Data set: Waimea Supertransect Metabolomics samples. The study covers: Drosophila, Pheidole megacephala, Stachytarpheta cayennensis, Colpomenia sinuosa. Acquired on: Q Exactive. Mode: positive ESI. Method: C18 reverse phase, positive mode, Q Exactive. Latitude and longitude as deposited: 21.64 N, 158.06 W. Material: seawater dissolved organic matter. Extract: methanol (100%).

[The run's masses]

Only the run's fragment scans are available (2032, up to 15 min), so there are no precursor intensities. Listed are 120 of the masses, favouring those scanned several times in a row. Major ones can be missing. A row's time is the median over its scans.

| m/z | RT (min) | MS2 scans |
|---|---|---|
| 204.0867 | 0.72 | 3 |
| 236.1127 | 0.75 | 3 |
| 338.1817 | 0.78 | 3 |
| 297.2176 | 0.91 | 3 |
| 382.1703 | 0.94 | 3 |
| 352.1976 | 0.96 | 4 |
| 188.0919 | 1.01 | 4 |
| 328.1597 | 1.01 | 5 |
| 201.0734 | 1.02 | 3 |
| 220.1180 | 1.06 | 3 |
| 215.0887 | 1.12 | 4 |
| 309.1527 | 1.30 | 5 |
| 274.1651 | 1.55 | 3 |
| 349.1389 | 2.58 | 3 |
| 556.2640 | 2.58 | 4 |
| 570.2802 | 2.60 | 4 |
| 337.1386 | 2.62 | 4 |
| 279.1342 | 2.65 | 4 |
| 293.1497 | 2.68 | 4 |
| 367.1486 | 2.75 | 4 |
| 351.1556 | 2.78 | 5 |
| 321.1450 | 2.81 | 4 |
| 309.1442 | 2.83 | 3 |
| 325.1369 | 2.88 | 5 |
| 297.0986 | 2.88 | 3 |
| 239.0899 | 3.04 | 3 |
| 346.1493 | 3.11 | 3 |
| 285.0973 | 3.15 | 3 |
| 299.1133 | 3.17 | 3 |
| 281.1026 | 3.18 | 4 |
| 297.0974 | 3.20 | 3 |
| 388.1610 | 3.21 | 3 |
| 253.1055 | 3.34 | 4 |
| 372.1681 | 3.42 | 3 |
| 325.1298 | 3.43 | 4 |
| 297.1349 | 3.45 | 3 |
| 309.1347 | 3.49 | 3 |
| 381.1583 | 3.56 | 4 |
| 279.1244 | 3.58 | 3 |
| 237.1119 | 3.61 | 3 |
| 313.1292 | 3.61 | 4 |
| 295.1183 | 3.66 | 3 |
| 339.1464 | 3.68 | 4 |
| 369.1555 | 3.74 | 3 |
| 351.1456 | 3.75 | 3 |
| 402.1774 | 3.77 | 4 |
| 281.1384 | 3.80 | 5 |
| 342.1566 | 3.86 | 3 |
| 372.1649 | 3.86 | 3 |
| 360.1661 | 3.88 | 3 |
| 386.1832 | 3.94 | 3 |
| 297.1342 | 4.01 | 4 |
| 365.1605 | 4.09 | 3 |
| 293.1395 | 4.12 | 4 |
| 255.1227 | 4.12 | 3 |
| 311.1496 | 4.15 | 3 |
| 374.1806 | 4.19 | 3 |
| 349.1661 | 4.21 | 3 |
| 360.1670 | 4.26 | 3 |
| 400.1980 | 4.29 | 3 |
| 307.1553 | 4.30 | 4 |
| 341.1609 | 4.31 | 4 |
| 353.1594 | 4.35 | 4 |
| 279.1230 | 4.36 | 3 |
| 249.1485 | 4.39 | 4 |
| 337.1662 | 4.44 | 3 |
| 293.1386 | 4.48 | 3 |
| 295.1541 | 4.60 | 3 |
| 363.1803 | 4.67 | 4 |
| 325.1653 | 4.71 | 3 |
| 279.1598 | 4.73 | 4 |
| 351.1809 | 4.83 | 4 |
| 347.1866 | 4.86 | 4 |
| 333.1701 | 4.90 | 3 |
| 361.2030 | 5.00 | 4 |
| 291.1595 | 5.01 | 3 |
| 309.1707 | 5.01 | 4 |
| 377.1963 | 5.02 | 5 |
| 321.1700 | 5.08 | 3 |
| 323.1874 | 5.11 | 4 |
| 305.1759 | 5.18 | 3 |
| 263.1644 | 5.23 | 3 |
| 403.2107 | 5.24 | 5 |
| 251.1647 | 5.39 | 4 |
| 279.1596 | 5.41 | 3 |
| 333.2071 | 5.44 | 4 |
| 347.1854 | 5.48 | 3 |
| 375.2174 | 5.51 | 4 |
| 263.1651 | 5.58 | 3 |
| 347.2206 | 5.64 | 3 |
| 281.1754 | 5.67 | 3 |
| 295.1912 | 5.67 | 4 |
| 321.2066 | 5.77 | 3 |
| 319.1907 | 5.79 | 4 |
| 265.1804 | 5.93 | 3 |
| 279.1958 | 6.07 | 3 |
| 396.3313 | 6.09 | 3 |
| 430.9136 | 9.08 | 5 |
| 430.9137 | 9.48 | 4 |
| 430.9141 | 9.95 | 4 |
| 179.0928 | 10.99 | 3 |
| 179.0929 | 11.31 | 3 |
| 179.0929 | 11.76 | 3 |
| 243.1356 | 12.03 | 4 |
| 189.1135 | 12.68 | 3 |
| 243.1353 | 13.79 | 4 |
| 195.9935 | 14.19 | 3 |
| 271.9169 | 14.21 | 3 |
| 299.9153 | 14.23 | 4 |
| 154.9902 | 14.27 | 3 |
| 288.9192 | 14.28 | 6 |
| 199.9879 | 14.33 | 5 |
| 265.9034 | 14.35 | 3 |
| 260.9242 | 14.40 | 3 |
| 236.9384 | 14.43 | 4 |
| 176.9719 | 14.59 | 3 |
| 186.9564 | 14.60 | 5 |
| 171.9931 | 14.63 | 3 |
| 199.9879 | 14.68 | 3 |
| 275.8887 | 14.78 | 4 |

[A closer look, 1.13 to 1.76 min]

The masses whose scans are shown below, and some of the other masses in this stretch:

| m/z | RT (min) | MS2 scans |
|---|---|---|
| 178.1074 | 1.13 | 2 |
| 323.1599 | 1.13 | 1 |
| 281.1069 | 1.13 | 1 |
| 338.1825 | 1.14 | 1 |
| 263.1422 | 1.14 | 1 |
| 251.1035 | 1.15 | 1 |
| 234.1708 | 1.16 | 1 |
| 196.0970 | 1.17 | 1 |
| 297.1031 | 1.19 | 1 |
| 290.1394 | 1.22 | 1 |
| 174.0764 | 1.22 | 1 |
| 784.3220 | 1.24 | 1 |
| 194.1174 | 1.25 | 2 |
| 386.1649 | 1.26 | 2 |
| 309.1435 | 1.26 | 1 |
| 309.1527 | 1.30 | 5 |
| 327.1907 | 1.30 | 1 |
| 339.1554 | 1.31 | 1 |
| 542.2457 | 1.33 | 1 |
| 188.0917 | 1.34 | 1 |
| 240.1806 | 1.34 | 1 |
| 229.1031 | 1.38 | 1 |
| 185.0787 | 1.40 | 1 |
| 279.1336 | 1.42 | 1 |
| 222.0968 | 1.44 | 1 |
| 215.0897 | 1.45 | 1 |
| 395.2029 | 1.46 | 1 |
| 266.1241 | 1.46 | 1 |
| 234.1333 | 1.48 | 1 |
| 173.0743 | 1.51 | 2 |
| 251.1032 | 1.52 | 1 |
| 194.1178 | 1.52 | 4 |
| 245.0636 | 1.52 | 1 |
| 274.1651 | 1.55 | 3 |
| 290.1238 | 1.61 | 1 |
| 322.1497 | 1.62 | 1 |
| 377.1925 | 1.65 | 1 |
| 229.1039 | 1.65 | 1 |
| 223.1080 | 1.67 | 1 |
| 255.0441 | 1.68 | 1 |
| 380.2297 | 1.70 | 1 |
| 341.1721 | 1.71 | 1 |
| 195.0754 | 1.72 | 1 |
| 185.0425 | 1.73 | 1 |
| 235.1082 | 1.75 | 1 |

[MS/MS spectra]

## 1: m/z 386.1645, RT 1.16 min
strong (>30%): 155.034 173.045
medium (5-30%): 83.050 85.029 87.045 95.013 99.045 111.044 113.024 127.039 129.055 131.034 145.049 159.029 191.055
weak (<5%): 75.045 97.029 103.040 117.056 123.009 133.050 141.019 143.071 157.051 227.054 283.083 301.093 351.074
Likely formula C14H24O11 ([M+NH4]+, ion C14H28NO11+). Estimated probability 0.98.
Peak formulas, by exact mass: m/z 83.050 C5H7O+; m/z 85.029 C4H5O2+; m/z 87.045 C4H7O2+; m/z 95.013 C5H3O2+; m/z 99.045 C5H7O2+; m/z 111.044 C6H7O2+; m/z 113.024 C5H5O3+; m/z 117.056 C5H9O3+; m/z 127.039 C6H7O3+; m/z 129.055 C6H9O3+; m/z 131.034 C5H7O4+; m/z 145.049 C6H9O4+; m/z 155.034 C7H7O4+; m/z 159.029 C6H7O5+; m/z 173.045 C7H9O5+; m/z 191.055 C7H11O6+

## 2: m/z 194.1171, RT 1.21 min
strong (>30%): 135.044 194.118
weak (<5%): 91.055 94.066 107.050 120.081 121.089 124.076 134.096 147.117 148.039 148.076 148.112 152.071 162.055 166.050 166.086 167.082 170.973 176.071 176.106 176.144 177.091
Composition C11H16NO2+; not identified further. Estimated probability 1.00.
Peak formulas, by exact mass: m/z 107.050 C7H7O+ loss of C4H9NO; m/z 120.081 C8H10N+ loss of C3H6O2; m/z 135.044 C8H7O2+ loss of C3H9N; m/z 148.076 C9H10NO+ loss of C2H6O; m/z 148.112 C10H14N+ loss of CH2O2; m/z 166.086 C9H12NO2+ loss of C2H4; m/z 194.118 C11H16NO2+ (precursor)

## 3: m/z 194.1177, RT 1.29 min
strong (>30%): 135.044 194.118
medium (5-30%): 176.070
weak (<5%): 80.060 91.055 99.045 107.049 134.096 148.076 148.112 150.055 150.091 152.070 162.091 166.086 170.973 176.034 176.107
Likely formula C11H15NO2 ([M+H]+, ion C11H16NO2+). Estimated probability 0.85.
Peak formulas, by exact mass: m/z 107.049 C7H7O+ loss of C4H9NO; m/z 134.096 C9H12N+ loss of C2H4O2; m/z 135.044 C8H7O2+ loss of C3H9N; m/z 148.076 C9H10NO+ loss of C2H6O; m/z 150.055 C8H8NO2+ loss of C3H8; m/z 166.086 C9H12NO2+ loss of C2H4; m/z 176.107 C11H14NO+ loss of H2O; m/z 194.118 C11H16NO2+ (precursor)
Ranked candidates for C11H15NO2 [M+H]+: 14% 2-phenyl-2-(propylamino)acetic acid, CCCNC(C(=O)O)c1ccccc1; 7% 2-phenyl-2-(trimethylazaniumyl)acetate, C[N+](C)(C)C(C(=O)[O-])c1ccccc1; 79% other

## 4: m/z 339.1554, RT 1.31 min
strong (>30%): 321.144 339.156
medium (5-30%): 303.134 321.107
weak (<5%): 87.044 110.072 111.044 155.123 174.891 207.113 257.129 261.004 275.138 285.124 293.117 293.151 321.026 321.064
Likely formula C16H22N2O6 ([M+H]+, ion C16H23N2O6+). Estimated probability 0.70.
Peak formulas, by exact mass: m/z 111.044 C6H7O2+; m/z 207.113 C11H15N2O2+; m/z 257.129 C15H17N2O2+; m/z 285.124 C16H17N2O3+ loss of 3 H2O; m/z 293.151 C15H21N2O4+ loss of CH2O2; m/z 303.134 C16H19N2O4+ loss of 2 H2O; m/z 321.144 C16H21N2O5+ loss of H2O; m/z 339.156 C16H23N2O6+ (precursor)

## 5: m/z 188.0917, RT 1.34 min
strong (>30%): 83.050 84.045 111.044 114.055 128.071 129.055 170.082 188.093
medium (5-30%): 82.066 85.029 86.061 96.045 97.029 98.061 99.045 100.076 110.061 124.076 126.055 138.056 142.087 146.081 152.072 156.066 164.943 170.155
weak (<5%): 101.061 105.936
Composition C8H14NO4+; not identified further. Estimated probability 1.00.
Peak formulas, by exact mass: m/z 82.066 C5H8N+; m/z 83.050 C5H7O+; m/z 84.045 C4H6NO+; m/z 85.029 C4H5O2+; m/z 86.061 C4H8NO+; m/z 96.045 C5H6NO+ loss of C3H8O3; m/z 97.029 C5H5O2+ loss of C3H9NO2; m/z 98.061 C5H8NO+ loss of C3H6O3; m/z 99.045 C5H7O2+ loss of C3H7NO2; m/z 100.076 C5H10NO+ loss of C3H4O3; m/z 101.061 C5H9O2+ loss of C3H5NO2; m/z 110.061 C6H8NO+ loss of C2H6O3; m/z 111.044 C6H7O2+ loss of C2H7NO2; m/z 114.055 C5H8NO2+ loss of C3H6O2; m/z 124.076 C7H10NO+ loss of CH2O2 + H2O; m/z 126.055 C6H8NO2+ loss of C2H6O2; m/z 128.071 C6H10NO2+ loss of C2H4O2; m/z 129.055 C6H9O3+ loss of C2H5NO; m/z 138.056 C7H8NO2+; m/z 142.087 C7H12NO2+ loss of CH2O2; m/z 146.081 C6H12NO3+ loss of C2H2O; m/z 152.072 C8H10NO2+ loss of 2 H2O; m/z 156.066 C7H10NO3+ loss of CH4O; m/z 170.082 C8H12NO3+ loss of H2O; m/z 188.093 C8H14NO4+ (precursor)

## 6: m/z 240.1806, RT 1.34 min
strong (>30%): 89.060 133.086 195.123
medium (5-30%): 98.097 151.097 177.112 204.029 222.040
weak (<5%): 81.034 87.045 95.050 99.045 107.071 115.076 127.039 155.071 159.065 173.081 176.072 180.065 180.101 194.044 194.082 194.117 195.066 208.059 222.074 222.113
Composition C10H26NO5+; not identified further. Estimated probability 0.99.
Peak formulas, by exact mass: m/z 89.060 C4H9O2+; m/z 107.071 C4H11O3+; m/z 151.097 C6H15O4+ loss of C4H11NO; m/z 177.112 C8H17O4+; m/z 195.123 C8H19O5+ loss of C2H7N

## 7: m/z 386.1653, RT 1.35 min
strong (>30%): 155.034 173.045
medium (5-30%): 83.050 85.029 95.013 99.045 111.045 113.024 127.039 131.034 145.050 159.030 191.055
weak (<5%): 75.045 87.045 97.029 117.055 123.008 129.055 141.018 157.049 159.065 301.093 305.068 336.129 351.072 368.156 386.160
Likely formula C14H24O11 ([M+NH4]+, ion C14H28NO11+). Estimated probability 0.98. Likely class: Organooxygen compounds.
Peak formulas, by exact mass: m/z 83.050 C5H7O+; m/z 85.029 C4H5O2+; m/z 87.045 C4H7O2+; m/z 95.013 C5H3O2+; m/z 99.045 C5H7O2+; m/z 111.045 C6H7O2+; m/z 113.024 C5H5O3+; m/z 127.039 C6H7O3+; m/z 129.055 C6H9O3+; m/z 131.034 C5H7O4+; m/z 145.050 C6H9O4+; m/z 155.034 C7H7O4+; m/z 159.030 C6H7O5+; m/z 173.045 C7H9O5+; m/z 191.055 C7H11O6+

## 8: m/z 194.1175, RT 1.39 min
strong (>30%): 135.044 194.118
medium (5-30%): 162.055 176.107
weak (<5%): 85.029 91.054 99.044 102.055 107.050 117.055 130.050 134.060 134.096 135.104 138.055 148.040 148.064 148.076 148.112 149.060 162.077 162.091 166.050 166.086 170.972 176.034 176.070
Likely formula C11H15NO2 ([M+H]+, ion C11H16NO2+). Estimated probability 0.84.
Peak formulas, by exact mass: m/z 85.029 C4H5O2+; m/z 107.050 C7H7O+ loss of C4H9NO; m/z 134.060 C8H8NO+ loss of C3H8O; m/z 134.096 C9H12N+ loss of C2H4O2; m/z 135.044 C8H7O2+ loss of C3H9N; m/z 138.055 C7H8NO2+ loss of C4H8; m/z 148.076 C9H10NO+ loss of C2H6O; m/z 166.086 C9H12NO2+ loss of C2H4; m/z 176.107 C11H14NO+ loss of H2O; m/z 194.118 C11H16NO2+ (precursor)
Ranked candidates for C11H15NO2 [M+H]+: 13% 2-phenyl-2-(propylamino)acetic acid, CCCNC(C(=O)O)c1ccccc1; 7% 2-phenyl-2-(trimethylazaniumyl)acetate, C[N+](C)(C)C(C(=O)[O-])c1ccccc1; 80% other

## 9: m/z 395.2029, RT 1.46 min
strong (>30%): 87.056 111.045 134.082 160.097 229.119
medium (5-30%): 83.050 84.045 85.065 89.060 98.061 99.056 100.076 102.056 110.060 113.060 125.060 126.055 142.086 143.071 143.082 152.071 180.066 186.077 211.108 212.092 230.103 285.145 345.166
Low-mass fragments fit 143.082 C6H11N2O2+, 134.082 C5H12NO3+, 113.060 C6H9O2+, 102.056 C4H8NO2+, 100.076 C5H10NO+, 99.056 C4H7N2O+, 98.061 C5H8NO+, 89.060 C4H9O2+, 87.056 C3H7N2O+, 85.065 C5H9O+, 84.045 C4H6NO+, 83.050 C5H7O+. Tentative formulas, best first: C16H31N2O9+ 0.32. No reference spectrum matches.

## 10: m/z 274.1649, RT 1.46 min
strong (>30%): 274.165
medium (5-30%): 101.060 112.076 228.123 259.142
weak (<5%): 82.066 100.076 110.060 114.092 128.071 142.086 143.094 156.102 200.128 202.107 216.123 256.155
Best formula C13H23NO5 as [M+H]+; not identified further.
Peak formulas, by exact mass: m/z 82.066 C5H8N+; m/z 101.060 C5H9O2+; m/z 112.076 C6H10NO+; m/z 128.071 C6H10NO2+; m/z 142.086 C7H12NO2+; m/z 156.102 C8H14NO2+; m/z 228.123 C11H18NO4+ loss of C2H6O; m/z 274.165 C13H24NO5+ (precursor)

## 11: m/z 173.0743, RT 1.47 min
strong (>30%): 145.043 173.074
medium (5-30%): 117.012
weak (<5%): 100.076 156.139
Likely formula C7H12N2OS ([M+H]+, ion C7H13N2OS+). Estimated probability 0.90.
Peak formulas, by exact mass: m/z 117.012 C3H5N2OS+ loss of C4H8; m/z 145.043 C5H9N2OS+ loss of C2H4; m/z 173.074 C7H13N2OS+ (precursor)
Ranked candidates for C7H12N2OS [M+H]+: 13% 3-ethyl-2-ethylimino-1,3-thiazolidin-4-one, CCN=C1SCC(=O)N1CC; 9% 1,3-diethyl-2-sulfanylideneimidazolidin-4-one, CCN1CC(=O)N(CC)C1=S; 78% other

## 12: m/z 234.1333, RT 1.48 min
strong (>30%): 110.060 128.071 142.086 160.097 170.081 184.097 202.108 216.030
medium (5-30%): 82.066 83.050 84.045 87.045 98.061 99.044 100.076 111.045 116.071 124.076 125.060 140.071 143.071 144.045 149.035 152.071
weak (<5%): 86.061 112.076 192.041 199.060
Likely formula C10H19NO5 ([M+H]+, ion C10H20NO5+). Estimated probability 0.93.
Peak formulas, by exact mass: m/z 82.066 C5H8N+; m/z 83.050 C5H7O+; m/z 84.045 C4H6NO+; m/z 87.045 C4H7O2+; m/z 98.061 C5H8NO+; m/z 99.044 C5H7O2+; m/z 100.076 C5H10NO+; m/z 110.060 C6H8NO+; m/z 111.045 C6H7O2+; m/z 116.071 C5H10NO2+; m/z 124.076 C7H10NO+; m/z 125.060 C7H9O2+; m/z 128.071 C6H10NO2+; m/z 140.071 C7H10NO2+; m/z 142.086 C7H12NO2+ loss of C3H8O3; m/z 143.071 C7H11O3+ loss of C3H9NO2; m/z 152.071 C8H10NO2+; m/z 160.097 C7H14NO3+ loss of C3H6O2; m/z 170.081 C8H12NO3+; m/z 184.097 C9H14NO3+; m/z 202.108 C9H16NO4+ loss of CH4O

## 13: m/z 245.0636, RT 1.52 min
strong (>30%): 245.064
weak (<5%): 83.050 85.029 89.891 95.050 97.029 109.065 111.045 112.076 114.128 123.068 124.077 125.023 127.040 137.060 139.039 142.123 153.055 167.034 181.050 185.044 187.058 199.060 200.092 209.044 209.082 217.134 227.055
Losses from the precursor: H2O to 227.055, 2 H2O to 209.044, C2H4O2 to 185.044. Low-mass fragments fit 124.077 C7H10NO+, 95.050 C6H7O+, 85.029 C4H5O2+, 83.050 C5H7O+. Formula: undetermined. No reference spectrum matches.

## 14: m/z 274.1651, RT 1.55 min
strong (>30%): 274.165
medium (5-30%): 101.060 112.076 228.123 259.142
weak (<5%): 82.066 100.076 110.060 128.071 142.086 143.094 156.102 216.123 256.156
Tentative composition C13H24NO5+. This ion alone may not settle the call. Estimated probability 0.62.
Peak formulas, by exact mass: m/z 82.066 C5H8N+; m/z 101.060 C5H9O2+; m/z 112.076 C6H10NO+; m/z 128.071 C6H10NO2+; m/z 142.086 C7H12NO2+; m/z 156.102 C8H14NO2+; m/z 228.123 C11H18NO4+ loss of C2H6O; m/z 274.165 C13H24NO5+ (precursor)

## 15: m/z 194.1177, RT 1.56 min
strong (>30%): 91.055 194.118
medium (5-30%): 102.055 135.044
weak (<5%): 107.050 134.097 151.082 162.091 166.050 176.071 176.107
Composition C11H16NO2+; not identified further. Estimated probability 0.99.
Peak formulas, by exact mass: m/z 91.055 C7H7+; m/z 102.055 C4H8NO2+ loss of C7H8; m/z 135.044 C8H7O2+ loss of C3H9N; m/z 194.118 C11H16NO2+ (precursor)

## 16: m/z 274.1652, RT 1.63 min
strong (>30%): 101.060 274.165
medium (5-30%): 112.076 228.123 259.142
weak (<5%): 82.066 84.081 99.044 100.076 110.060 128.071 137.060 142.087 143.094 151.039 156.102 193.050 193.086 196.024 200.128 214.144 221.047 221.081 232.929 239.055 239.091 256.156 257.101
Best formula C13H23NO5 as [M+H]+; not identified further.
Peak formulas, by exact mass: m/z 82.066 C5H8N+; m/z 101.060 C5H9O2+; m/z 112.076 C6H10NO+; m/z 128.071 C6H10NO2+; m/z 142.087 C7H12NO2+; m/z 156.102 C8H14NO2+; m/z 214.144 C11H20NO3+ loss of C2H4O2; m/z 228.123 C11H18NO4+ loss of C2H6O; m/z 274.165 C13H24NO5+ (precursor)

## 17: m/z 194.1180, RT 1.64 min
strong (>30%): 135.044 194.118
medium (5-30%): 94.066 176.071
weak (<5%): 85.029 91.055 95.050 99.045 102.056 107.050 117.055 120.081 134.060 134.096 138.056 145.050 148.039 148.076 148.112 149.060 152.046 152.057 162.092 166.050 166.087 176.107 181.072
Likely formula C11H15NO2 ([M+H]+, ion C11H16NO2+). Estimated probability 0.83.
Peak formulas, by exact mass: m/z 85.029 C4H5O2+; m/z 91.055 C7H7+; m/z 94.066 C6H8N+; m/z 107.050 C7H7O+ loss of C4H9NO; m/z 134.096 C9H12N+ loss of C2H4O2; m/z 135.044 C8H7O2+ loss of C3H9N; m/z 148.076 C9H10NO+ loss of C2H6O; m/z 162.092 C10H12NO+ loss of CH4O; m/z 166.087 C9H12NO2+ loss of C2H4; m/z 194.118 C11H16NO2+ (precursor)
Ranked candidates for C11H15NO2 [M+H]+: 13% 2-phenyl-2-(propylamino)acetic acid, CCCNC(C(=O)O)c1ccccc1; 7% 2-phenyl-2-(trimethylazaniumyl)acetate, C[N+](C)(C)C(C(=O)[O-])c1ccccc1; 80% other

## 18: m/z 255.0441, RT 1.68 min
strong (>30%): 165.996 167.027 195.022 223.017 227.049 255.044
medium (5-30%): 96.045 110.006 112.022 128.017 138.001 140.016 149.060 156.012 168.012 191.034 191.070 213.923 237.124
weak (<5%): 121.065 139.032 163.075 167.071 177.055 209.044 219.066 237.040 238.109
Tentative formulas, best first: C10H11N2O4S+ 0.37. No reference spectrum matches.

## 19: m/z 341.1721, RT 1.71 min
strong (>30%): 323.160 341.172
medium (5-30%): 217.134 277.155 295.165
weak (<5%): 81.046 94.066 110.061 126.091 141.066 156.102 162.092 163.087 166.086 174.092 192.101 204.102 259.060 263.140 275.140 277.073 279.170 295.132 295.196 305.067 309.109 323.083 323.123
Tentative formulas, best first: C16H25N2O6+ 0.78. Top candidate: [M+H]+ of C16H24N2O6. Under C16H25N2O6+: assigned ions: 323.160 C16H23N2O5+, 295.165 C15H23N2O4+, 295.132 C14H19N2O5+, 279.170 C15H23N2O3+, 277.155 C15H21N2O3+, 275.140 C15H19N2O3+, 263.140 C14H19N2O3+, 217.134 C13H17N2O+, 204.102 C12H14NO2+, 174.092 C11H12NO+, 163.087 C9H11N2O+, 162.092 C10H12NO+, 156.102 C8H14NO2+, 141.066 C6H9N2O2+, 126.091 C7H12NO+, 110.061 C6H8NO+, 94.066 C6H8N+, 81.046 C4H5N2+. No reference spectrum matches.

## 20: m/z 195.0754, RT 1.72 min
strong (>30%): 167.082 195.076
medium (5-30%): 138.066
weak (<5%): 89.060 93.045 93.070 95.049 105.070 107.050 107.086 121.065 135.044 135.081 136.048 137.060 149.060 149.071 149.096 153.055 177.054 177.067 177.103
Likely formula C9H10N2O3 ([M+H]+, ion C9H11N2O3+). Estimated probability 0.70.
Peak formulas, by exact mass: m/z 167.082 C8H11N2O2+ loss of CO; m/z 195.076 C9H11N2O3+ (precursor)

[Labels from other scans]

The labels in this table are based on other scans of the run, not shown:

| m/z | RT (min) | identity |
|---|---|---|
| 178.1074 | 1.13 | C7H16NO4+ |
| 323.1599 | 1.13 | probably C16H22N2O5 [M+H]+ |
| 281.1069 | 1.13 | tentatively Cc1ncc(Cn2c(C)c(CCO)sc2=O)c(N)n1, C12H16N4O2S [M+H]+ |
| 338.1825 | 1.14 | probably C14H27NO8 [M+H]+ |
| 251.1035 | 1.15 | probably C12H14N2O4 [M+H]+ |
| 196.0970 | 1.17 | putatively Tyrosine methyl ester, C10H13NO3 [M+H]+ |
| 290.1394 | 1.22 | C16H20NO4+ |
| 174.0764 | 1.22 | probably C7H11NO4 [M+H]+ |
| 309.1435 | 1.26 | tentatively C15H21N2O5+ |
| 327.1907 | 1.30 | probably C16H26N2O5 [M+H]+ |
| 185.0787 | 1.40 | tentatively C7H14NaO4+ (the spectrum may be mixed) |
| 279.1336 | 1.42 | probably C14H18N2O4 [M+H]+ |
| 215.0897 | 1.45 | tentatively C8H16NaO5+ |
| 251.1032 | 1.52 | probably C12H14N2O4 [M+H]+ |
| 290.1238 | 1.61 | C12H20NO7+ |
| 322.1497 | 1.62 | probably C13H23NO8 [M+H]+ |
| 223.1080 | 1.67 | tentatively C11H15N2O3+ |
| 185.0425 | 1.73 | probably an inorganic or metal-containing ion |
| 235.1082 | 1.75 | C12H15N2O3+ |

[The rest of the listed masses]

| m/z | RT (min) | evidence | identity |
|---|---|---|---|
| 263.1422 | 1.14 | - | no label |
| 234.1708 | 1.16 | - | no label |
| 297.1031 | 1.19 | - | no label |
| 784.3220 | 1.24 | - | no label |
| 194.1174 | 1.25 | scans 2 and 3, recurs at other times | probably C11H15NO2 [M+H]+ (perhaps background, or a peak's tail) |
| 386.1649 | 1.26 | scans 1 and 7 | probably C14H24O11 [M+NH4]+ |
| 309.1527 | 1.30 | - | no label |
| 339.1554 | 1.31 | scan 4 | probably C16H22N2O6 [M+H]+ |
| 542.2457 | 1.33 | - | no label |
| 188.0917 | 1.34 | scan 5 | C8H14NO4+ |
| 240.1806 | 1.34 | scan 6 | C10H26NO5+ |
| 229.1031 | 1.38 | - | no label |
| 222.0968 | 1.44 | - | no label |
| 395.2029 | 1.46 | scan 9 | no label |
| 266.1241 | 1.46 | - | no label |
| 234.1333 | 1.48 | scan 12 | probably C10H19NO5 [M+H]+ |
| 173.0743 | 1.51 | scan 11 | probably C7H12N2OS [M+H]+ |
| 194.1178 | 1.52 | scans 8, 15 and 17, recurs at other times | probably C11H15NO2 [M+H]+ (perhaps background, or a peak's tail) |
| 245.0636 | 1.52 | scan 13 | no label |
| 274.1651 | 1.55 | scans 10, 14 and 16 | probably C13H23NO5 [M+H]+ |
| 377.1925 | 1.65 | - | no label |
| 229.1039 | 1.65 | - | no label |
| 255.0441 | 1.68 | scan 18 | no label |
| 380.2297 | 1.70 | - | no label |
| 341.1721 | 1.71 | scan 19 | no label |
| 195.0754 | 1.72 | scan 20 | probably C9H10N2O3 [M+H]+ |